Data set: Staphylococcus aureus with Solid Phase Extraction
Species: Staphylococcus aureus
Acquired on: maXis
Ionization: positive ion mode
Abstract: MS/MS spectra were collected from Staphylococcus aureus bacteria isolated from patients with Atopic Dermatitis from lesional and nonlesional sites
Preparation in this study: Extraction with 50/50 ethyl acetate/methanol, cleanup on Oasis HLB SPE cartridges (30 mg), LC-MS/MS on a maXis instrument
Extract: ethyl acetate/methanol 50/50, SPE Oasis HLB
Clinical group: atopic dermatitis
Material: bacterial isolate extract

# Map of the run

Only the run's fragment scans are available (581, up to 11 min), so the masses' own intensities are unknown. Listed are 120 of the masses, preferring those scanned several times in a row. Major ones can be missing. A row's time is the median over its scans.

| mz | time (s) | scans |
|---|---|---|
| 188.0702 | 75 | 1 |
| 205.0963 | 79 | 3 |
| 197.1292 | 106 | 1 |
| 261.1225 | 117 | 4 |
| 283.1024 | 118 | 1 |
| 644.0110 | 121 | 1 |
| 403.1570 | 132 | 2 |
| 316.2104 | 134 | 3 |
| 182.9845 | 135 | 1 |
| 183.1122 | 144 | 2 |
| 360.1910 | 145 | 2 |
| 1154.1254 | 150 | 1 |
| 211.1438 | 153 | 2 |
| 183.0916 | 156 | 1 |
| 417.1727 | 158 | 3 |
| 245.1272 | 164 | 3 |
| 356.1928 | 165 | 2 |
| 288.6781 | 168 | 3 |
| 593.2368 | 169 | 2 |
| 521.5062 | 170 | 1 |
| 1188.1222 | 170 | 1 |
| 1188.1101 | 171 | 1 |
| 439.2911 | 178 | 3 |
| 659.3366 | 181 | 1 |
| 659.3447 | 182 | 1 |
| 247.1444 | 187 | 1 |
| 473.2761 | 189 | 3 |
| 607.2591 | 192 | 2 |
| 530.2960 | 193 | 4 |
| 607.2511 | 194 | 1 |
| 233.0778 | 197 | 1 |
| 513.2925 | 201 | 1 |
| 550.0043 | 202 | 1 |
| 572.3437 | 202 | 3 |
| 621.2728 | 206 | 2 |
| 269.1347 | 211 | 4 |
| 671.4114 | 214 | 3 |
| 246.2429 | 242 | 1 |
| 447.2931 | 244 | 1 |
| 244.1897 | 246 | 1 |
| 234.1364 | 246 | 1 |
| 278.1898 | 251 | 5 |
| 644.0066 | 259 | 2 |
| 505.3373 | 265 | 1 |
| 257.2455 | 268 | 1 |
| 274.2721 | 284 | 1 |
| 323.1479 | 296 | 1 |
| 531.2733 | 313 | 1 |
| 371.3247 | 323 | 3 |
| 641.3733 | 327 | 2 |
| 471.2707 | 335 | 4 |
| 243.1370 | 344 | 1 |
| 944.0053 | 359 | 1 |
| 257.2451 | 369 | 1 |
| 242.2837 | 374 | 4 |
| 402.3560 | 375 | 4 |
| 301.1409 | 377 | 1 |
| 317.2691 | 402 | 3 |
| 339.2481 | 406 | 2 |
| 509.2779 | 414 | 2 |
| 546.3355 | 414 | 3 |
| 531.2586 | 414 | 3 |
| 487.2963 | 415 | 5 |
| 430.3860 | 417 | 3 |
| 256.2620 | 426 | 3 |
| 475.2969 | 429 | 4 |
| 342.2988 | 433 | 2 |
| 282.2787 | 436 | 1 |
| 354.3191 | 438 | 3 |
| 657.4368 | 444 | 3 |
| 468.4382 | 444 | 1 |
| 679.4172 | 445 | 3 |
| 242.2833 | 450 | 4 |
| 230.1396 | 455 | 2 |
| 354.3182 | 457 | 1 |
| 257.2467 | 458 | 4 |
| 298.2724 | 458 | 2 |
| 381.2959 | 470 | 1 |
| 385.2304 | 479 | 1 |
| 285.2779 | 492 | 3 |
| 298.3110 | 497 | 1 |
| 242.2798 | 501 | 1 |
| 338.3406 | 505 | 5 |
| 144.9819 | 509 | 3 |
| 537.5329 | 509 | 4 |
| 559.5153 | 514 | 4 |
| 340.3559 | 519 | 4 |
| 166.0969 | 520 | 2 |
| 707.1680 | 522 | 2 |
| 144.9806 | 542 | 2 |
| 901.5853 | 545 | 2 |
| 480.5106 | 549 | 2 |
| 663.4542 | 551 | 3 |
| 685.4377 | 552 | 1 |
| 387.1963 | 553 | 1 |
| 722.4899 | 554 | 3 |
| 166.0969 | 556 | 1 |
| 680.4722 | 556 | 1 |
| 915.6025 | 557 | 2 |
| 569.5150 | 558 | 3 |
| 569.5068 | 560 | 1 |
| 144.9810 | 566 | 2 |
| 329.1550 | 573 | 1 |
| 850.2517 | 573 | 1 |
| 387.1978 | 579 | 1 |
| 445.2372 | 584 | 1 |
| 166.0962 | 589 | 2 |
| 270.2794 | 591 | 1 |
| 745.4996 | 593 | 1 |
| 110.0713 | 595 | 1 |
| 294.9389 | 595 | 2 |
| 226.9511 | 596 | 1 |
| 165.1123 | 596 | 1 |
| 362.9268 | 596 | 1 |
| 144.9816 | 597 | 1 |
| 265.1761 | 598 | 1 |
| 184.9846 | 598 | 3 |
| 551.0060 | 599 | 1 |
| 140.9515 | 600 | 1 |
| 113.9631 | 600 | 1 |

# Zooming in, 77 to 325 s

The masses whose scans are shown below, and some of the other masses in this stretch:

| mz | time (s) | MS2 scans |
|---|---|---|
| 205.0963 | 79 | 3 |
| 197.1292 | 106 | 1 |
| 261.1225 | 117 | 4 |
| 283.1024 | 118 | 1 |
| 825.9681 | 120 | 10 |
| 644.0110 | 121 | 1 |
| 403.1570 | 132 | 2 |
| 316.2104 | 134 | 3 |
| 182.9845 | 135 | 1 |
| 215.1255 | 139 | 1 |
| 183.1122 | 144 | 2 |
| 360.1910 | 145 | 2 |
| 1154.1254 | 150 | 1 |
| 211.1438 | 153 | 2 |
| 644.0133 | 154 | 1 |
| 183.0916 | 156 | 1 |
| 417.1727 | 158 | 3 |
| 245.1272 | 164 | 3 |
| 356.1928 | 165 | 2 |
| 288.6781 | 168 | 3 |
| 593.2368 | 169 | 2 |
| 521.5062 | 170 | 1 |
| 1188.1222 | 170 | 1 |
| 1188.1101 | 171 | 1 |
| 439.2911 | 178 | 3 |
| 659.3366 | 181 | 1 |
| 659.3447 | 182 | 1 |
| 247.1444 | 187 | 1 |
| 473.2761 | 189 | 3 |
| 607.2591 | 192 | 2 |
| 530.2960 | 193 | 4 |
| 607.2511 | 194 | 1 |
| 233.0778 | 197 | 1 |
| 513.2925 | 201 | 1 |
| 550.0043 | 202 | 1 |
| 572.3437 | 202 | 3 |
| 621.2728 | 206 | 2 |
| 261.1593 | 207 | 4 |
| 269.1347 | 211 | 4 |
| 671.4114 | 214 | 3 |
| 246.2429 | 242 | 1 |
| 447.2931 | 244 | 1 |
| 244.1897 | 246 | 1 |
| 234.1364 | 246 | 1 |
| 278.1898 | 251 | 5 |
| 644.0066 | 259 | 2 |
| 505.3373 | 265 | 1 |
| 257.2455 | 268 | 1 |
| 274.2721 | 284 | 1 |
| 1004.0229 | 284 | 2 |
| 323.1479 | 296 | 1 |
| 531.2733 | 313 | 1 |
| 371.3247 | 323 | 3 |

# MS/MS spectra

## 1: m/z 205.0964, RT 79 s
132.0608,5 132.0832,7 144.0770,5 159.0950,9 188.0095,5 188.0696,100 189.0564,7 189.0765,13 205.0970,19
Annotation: Ion C11H13N2O2+, likely [M+H]+ of C11H12N2O2; structure open. A better scan would help confirm this. Estimated probability 0.77.
Structure candidates for C11H12N2O2 [M+H]+, most likely first: 2-(1H-indol-3-ylmethylamino)acetic acid, O=C(O)CNCc1c[nH]c2ccccc12 0.11 | Tryptophan, NC(Cc1c[nH]c2ccccc12)C(=O)O 0.04 | not listed 0.85
Assigned peaks: 205.0970 precursor | 188.0696 C11H10NO2+ (NH3 lost)

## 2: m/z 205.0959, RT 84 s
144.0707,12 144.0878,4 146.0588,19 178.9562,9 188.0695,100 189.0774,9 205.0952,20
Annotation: [M+H]+ of C11H12N2O2, probably Tryptophan, NC(Cc1c[nH]c2ccccc12)C(=O)O. Estimated probability 0.76. Likely class: Indoles and derivatives.
Structure candidates for C11H12N2O2 [M+H]+, most likely first: Tryptophan, NC(Cc1c[nH]c2ccccc12)C(=O)O 0.76 | not listed 0.24
Assigned peaks: 205.0952 precursor | 188.0695 C11H10NO2+ (NH3 lost) | 146.0588 C9H8NO+ (C2H5NO lost)

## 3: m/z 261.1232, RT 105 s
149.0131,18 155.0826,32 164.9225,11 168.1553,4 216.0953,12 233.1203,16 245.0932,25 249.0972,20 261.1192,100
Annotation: Ion formula C14H17N2O3+; adduct and structure open. A better scan would help confirm this.

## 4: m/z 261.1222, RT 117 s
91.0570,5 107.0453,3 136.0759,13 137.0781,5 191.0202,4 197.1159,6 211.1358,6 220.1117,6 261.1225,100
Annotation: Ion formula C14H17N2O3+; adduct and structure open. A better scan would help confirm this.

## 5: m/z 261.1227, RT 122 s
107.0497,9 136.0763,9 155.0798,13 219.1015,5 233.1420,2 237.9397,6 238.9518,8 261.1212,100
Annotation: [M+H]+ of C14H16N2O3; a weak lead is cyclo(tyrosyl-prolyl), O=C1NC(Cc2ccc(O)cc2)C(=O)N2CCCC12 or something close to it. Estimated probability 0.61.
Assigned peaks: 261.1212 precursor | 219.1015 C13H15O3+ (CH2N2 lost) | 155.0798 C7H11N2O2+ (C7H6O lost) | 136.0763 C8H10NO+ (C6H7NO2 lost) | 107.0497 C7H7O+ (C7H10N2O2 lost)

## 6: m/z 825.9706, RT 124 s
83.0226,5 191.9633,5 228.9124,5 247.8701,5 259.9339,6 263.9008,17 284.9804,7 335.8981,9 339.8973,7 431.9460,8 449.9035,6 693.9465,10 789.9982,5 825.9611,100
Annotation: Mass differences fit HCl to 789.9982. Fragments with one fitting formula: 83.0226 C3H3N2O+.

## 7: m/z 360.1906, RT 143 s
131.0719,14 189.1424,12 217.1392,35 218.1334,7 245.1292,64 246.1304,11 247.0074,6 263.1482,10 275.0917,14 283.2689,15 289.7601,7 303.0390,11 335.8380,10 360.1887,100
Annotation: [M+H]+ of C19H25N3O4; a weak lead is Pro-Phe-Pro, O=C(NC(Cc1ccccc1)C(=O)N1CCCC1C(=O)O)C1CCCN1 or something close to it. A better scan would help confirm this. Estimated probability 0.65.
Assigned peaks: 360.1887 precursor | 245.1292 C14H17N2O2+ (C5H9NO2 lost)

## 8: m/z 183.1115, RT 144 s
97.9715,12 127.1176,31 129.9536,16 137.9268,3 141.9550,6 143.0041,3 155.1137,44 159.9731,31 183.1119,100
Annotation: Ion formula C9H15N2O2+; adduct and structure open. A better scan would help confirm this.

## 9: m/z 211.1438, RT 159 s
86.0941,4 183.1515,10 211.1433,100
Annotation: Ion formula C11H19N2O2+; adduct and structure open. A better scan would help confirm this.

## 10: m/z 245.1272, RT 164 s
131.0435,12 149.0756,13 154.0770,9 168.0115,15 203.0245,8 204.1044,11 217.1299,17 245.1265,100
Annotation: Ion formula C14H17N2O2+; adduct and structure open. A better scan would help confirm this.

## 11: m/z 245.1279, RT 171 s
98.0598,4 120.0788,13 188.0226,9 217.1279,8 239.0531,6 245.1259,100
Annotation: Ion C14H17N2O2+, likely [M+H]+ of C14H16N2O2; structure open.

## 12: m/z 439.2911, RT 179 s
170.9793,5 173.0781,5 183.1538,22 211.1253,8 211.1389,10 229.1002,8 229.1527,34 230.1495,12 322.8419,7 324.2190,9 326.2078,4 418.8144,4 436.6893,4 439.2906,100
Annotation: Ion C22H39N4O5+, likely [M+H]+ of C22H38N4O5; structure open. A better scan would help confirm this. Estimated probability 0.93.
Assigned peaks: 439.2906 precursor | 230.1495 C10H20N3O3+ | 229.1527 C11H21N2O3+ | 229.1002 C18H13+ | 211.1389 C6H19N4O4+

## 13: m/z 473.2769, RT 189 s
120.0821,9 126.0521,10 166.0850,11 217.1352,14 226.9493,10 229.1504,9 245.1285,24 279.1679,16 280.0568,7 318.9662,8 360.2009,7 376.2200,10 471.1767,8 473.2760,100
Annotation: Ion C25H37N4O5+, likely [M+H]+ of C25H36N4O5; structure open. A better scan would help confirm this. Estimated probability 0.84.
Assigned peaks: 473.2760 precursor | 376.2200 C20H30N3O4+ (C5H7NO lost) | 245.1285 C14H17N2O2+ | 166.0850 C9H12NO2+ | 120.0821 C8H10N+

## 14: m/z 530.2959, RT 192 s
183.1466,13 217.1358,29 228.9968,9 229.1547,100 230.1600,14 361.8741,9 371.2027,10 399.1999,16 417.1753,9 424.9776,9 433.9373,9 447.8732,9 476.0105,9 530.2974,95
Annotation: [M+H]+ of C27H39N5O6; a weak lead is CCC(C)C(NC(=O)C1CCCN1C(=O)CNC(=O)C1CCCN1C(=O)C(N)Cc1ccccc1)C(=O)O or something close to it. A better scan would help confirm this. Estimated probability 0.52.
Structure candidates for C27H39N5O6 [M+H]+, most likely first: CCC(C)C(NC(=O)C1CCCN1C(=O)CNC(=O)C1CCCN1C(=O)C(N)Cc1ccccc1)C(=O)O 0.33 | CC(C)CC(NC(=O)C1CCCN1C(=O)CNC(=O)C1CCCN1C(=O)C(N)Cc1ccccc1)C(=O)O (in silico) 0.07 | CCC(C)C(NC(=O)C1CCCN1C(=O)C(Cc1ccccc1)NC(=O)C1CCCN1C(=O)CN)C(=O)O 0.03 | not listed 0.57
Assigned peaks: 530.2974 precursor | 417.1753 C20H25N4O6+ (C7H15N lost) | 399.1999 C21H27N4O4+ (C6H13NO2 lost) | 229.1547 C11H21N2O3+

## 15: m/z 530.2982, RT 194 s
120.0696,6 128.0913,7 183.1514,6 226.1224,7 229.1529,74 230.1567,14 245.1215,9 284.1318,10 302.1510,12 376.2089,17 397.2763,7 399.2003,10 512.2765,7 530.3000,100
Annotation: [M+H]+ of C27H39N5O6; a weak lead is CCC(C)C(NC(=O)C1CCCN1C(=O)CNC(=O)C1CCCN1C(=O)C(N)Cc1ccccc1)C(=O)O or something close to it. A better scan would help confirm this. Estimated probability 0.52.
Structure candidates for C27H39N5O6 [M+H]+, most likely first: CCC(C)C(NC(=O)C1CCCN1C(=O)CNC(=O)C1CCCN1C(=O)C(N)Cc1ccccc1)C(=O)O 0.33 | CC(C)CC(NC(=O)C1CCCN1C(=O)CNC(=O)C1CCCN1C(=O)C(N)Cc1ccccc1)C(=O)O (in silico) 0.07 | CCC(C)C(NC(=O)C1CCCN1C(=O)C(Cc1ccccc1)NC(=O)C1CCCN1C(=O)CN)C(=O)O 0.03 | not listed 0.57
Assigned peaks: 530.3000 precursor | 399.2003 C21H27N4O4+ (C6H13NO2 lost) | 376.2089 C21H30NO5+ (C6H10N4O lost) | 302.1510 C16H20N3O3+ | 284.1318 C11H18N5O4+ | 245.1215 C9H17N4O4+ | 229.1529 C11H21N2O3+ | 226.1224 C15H16NO+

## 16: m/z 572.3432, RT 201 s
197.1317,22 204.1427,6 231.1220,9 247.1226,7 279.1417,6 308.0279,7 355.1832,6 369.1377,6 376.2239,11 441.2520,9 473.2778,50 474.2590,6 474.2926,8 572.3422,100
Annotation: [M+H]+ of C30H45N5O6; a weak lead is CC(C)CC(NC(=O)C(Cc1ccccc1)NC(=O)C1CCCN1C(=O)C1CCCN1C(=O)C(N)C(C)C)C(=O)O or something close to it. A better scan would help confirm this. Estimated probability 0.52.
Structure candidates for C30H45N5O6 [M+H]+, most likely first: CC(C)CC(NC(=O)C(Cc1ccccc1)NC(=O)C1CCCN1C(=O)C1CCCN1C(=O)C(N)C(C)C)C(=O)O 0.36 | CCC(C)C(NC(=O)C(Cc1ccccc1)NC(=O)C1CCCN1C(=O)C1CCCN1C(=O)C(N)C(C)C)C(=O)O (in silico) 0.03 | not listed 0.61
Assigned peaks: 572.3422 precursor | 474.2926 C26H40N3O5+ (C4H6N2O lost) | 474.2590 C25H36N3O6+ (C5H10N2 lost) | 473.2778 C25H37N4O5+ (C5H9NO lost) | 355.1832 C17H27N2O6+ | 247.1226 C17H15N2+ | 204.1427 C7H18N5O2+ | 197.1317 C15H17+

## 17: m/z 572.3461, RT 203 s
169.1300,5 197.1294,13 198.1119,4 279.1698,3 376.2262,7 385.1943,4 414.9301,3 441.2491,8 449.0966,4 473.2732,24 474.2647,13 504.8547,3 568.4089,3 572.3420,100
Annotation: [M+H]+ of C30H45N5O6; a weak lead is CC(C)CC(NC(=O)C(Cc1ccccc1)NC(=O)C1CCCN1C(=O)C1CCCN1C(=O)C(N)C(C)C)C(=O)O or something close to it. A better scan would help confirm this. Estimated probability 0.51.
Structure candidates for C30H45N5O6 [M+H]+, most likely first: CC(C)CC(NC(=O)C(Cc1ccccc1)NC(=O)C1CCCN1C(=O)C1CCCN1C(=O)C(N)C(C)C)C(=O)O 0.27 | CCC(C)C(NC(=O)C(Cc1ccccc1)NC(=O)C1CCCN1C(=O)C1CCCN1C(=O)C(N)C(C)C)C(=O)O (in silico) 0.03 | not listed 0.70
Assigned peaks: 572.3420 precursor | 474.2647 C24H36N5O5+ (C6H10O lost) | 473.2732 C25H37N4O5+ (C5H9NO lost) | 376.2262 C25H30NO2+ (C5H16N4O4 lost) | 279.1698 C15H23N2O3+ | 198.1119 C10H16NO3+ | 197.1294 C10H17N2O2+

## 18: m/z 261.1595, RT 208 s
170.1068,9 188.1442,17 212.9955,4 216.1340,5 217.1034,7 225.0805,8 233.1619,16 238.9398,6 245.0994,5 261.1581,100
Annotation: Tentative composition C15H21N2O2+. Estimated probability 0.67.
Assigned peaks: 261.1581 precursor | 233.1619 C14H21N2O+ (CO lost) | 188.1442 C13H18N+ (C2H3NO2 lost)

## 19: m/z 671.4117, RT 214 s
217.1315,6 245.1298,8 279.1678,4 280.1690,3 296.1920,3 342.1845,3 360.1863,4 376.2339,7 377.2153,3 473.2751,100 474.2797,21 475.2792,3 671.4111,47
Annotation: [M+H]+ of C35H54N6O7; a weak lead is CC(C)CC(NC(=O)C(Cc1ccccc1)NC(=O)C1CCCN1C(=O)C1CCCN1C(=O)C(NC(=O)C(N)C(C)C)C(C)C)C(=O)O or something close to it. Estimated probability 0.55.
Assigned peaks: 671.4111 precursor | 217.1315 C13H17N2O+

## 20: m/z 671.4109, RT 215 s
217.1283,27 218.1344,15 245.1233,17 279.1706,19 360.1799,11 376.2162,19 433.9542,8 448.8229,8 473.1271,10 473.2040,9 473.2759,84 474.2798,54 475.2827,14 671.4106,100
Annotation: Tentative composition C35H55N6O7+. Estimated probability 0.63.
Structure candidates for C35H54N6O7 [M+H]+, most likely first: CC(C)CC(NC(=O)C(Cc1ccccc1)NC(=O)C1CCCN1C(=O)C1CCCN1C(=O)C(NC(=O)C(N)C(C)C)C(C)C)C(=O)O 0.38 | not listed 0.62
Assigned peaks: 671.4106 precursor | 474.2798 C27H40NO6+ (C8H15N5O lost) | 473.2759 C25H37N4O5+ (C10H18N2O2 lost) | 473.2040 C23H29N4O7+ (C12H26N2 lost) | 376.2162 C15H30N5O6+ | 245.1233 C9H17N4O4+ | 217.1283 C8H17N4O3+

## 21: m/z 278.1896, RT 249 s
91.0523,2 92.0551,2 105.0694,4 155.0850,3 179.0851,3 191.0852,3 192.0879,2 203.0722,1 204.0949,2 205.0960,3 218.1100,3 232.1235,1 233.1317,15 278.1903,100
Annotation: Ion formula C20H24N+; adduct and structure open. A better scan would help confirm this. Estimated probability 0.98.
Assigned peaks: 278.1903 precursor | 233.1317 C18H17+ (C2H7N lost) | 191.0852 C15H11+ (C5H13N lost) | 179.0851 C14H11+ (C6H13N lost) | 155.0850 C12H11+ (C8H13N lost) | 105.0694 C8H9+ (C12H15N lost) | 91.0523 C7H7+ (C13H17N lost)

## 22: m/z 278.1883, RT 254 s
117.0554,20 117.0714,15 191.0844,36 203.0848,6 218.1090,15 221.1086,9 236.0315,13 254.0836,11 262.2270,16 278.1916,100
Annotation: Ion formula C20H24N+; adduct and structure open. A better scan would help confirm this. Estimated probability 0.96.
Assigned peaks: 278.1916 precursor | 191.0844 C15H11+ (C5H13N lost)

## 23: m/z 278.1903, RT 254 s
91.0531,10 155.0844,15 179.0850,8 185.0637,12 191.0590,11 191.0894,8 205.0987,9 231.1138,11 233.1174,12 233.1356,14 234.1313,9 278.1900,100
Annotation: Ion formula C20H24N+; adduct and structure open.

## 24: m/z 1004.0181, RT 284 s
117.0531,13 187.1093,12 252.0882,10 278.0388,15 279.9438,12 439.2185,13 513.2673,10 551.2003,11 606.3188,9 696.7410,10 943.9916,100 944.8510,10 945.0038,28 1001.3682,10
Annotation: Mass differences fit C2H4O2 to 943.9916. Fragments with one fitting formula: 117.0531 C5H9O3+.

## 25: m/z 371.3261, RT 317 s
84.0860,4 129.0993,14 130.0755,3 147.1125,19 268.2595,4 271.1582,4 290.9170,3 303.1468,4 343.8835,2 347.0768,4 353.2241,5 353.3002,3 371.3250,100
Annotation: Tentative composition C21H43N2O3+. A better scan would help confirm this.

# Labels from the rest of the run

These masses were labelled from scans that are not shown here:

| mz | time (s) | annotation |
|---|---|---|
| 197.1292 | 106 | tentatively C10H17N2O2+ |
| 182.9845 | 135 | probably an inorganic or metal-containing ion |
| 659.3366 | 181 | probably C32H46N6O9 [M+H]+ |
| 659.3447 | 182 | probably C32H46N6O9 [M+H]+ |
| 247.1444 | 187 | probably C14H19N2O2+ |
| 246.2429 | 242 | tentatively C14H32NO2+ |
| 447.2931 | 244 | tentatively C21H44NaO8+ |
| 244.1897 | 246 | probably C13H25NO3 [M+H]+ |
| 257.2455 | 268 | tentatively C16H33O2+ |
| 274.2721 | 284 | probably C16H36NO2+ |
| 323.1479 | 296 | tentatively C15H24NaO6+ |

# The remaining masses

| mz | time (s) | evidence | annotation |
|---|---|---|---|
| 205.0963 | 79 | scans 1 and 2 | likely Tryptophan, C11H12N2O2 [M+H]+ |
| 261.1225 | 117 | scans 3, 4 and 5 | tentatively cyclo(tyrosyl-prolyl) or an isomer, C14H16N2O3 [M+H]+ |
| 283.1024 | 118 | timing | probably [M+Na]+ of the molecule that gives 261.1225 (tentatively cyclo(tyrosyl-prolyl) or an isomer) |
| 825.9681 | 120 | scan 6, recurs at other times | unassigned (perhaps background, or a peak's tail) |
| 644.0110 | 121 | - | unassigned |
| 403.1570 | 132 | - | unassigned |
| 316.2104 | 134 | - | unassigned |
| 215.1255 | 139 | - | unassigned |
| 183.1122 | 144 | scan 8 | probably C9H15N2O2+ |
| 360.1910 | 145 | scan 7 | tentatively Pro-Phe-Pro or an isomer, C19H25N3O4 [M+H]+ |
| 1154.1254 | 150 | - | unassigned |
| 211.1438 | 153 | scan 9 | probably C11H19N2O2+ |
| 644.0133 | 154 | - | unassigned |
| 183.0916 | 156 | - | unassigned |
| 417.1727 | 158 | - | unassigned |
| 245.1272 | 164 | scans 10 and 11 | probably C14H16N2O2 [M+H]+ |
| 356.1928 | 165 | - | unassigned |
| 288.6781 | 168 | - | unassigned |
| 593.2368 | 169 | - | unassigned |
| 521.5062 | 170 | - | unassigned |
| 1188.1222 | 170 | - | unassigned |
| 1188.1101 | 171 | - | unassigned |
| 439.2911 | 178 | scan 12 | probably C22H38N4O5 [M+H]+ |
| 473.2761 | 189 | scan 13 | probably C25H36N4O5 [M+H]+ |
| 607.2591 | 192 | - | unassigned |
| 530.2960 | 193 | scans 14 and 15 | tentatively CCC(C)C(NC(=O)C1CCCN1C(=O)CNC(=O)C1CCCN1C(=O)C(N)Cc1ccccc1)C(=O)O or an isomer, C27H39N5O6 [M+H]+ |
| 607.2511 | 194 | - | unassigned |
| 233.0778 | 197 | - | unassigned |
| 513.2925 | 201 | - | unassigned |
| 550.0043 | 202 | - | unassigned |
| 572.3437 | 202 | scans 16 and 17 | tentatively CC(C)CC(NC(=O)C(Cc1ccccc1)NC(=O)C1CCCN1C(=O)C1CCCN1C(=O)C(N)C(C)C)C(=O)O or an isomer, C30H45N5O6 [M+H]+ |
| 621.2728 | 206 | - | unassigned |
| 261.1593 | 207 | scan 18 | tentatively C15H21N2O2+ |
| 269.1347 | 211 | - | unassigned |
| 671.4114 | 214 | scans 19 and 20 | tentatively CC(C)CC(NC(=O)C(Cc1ccccc1)NC(=O)C1CCCN1C(=O)C1CCCN1C(=O)C(NC(=O)C(N)C(C)C)C(C)C)C(=O)O or an isomer, C35H54N6O7 [M+H]+ |
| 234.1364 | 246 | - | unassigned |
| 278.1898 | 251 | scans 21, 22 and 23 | probably C20H24N+ |
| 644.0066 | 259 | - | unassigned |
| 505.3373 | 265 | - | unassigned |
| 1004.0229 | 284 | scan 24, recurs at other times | unassigned (perhaps background, or a peak's tail) |
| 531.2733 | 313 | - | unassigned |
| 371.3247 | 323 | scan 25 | tentatively C21H43N2O3+ |

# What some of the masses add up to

- At 117 s, 2 masses probably come from one molecule, tentatively cyclo(tyrosyl-prolyl) or an isomer (C14H16N2O3): 261.1225 [M+H]+ and 283.1024 [M+Na]+.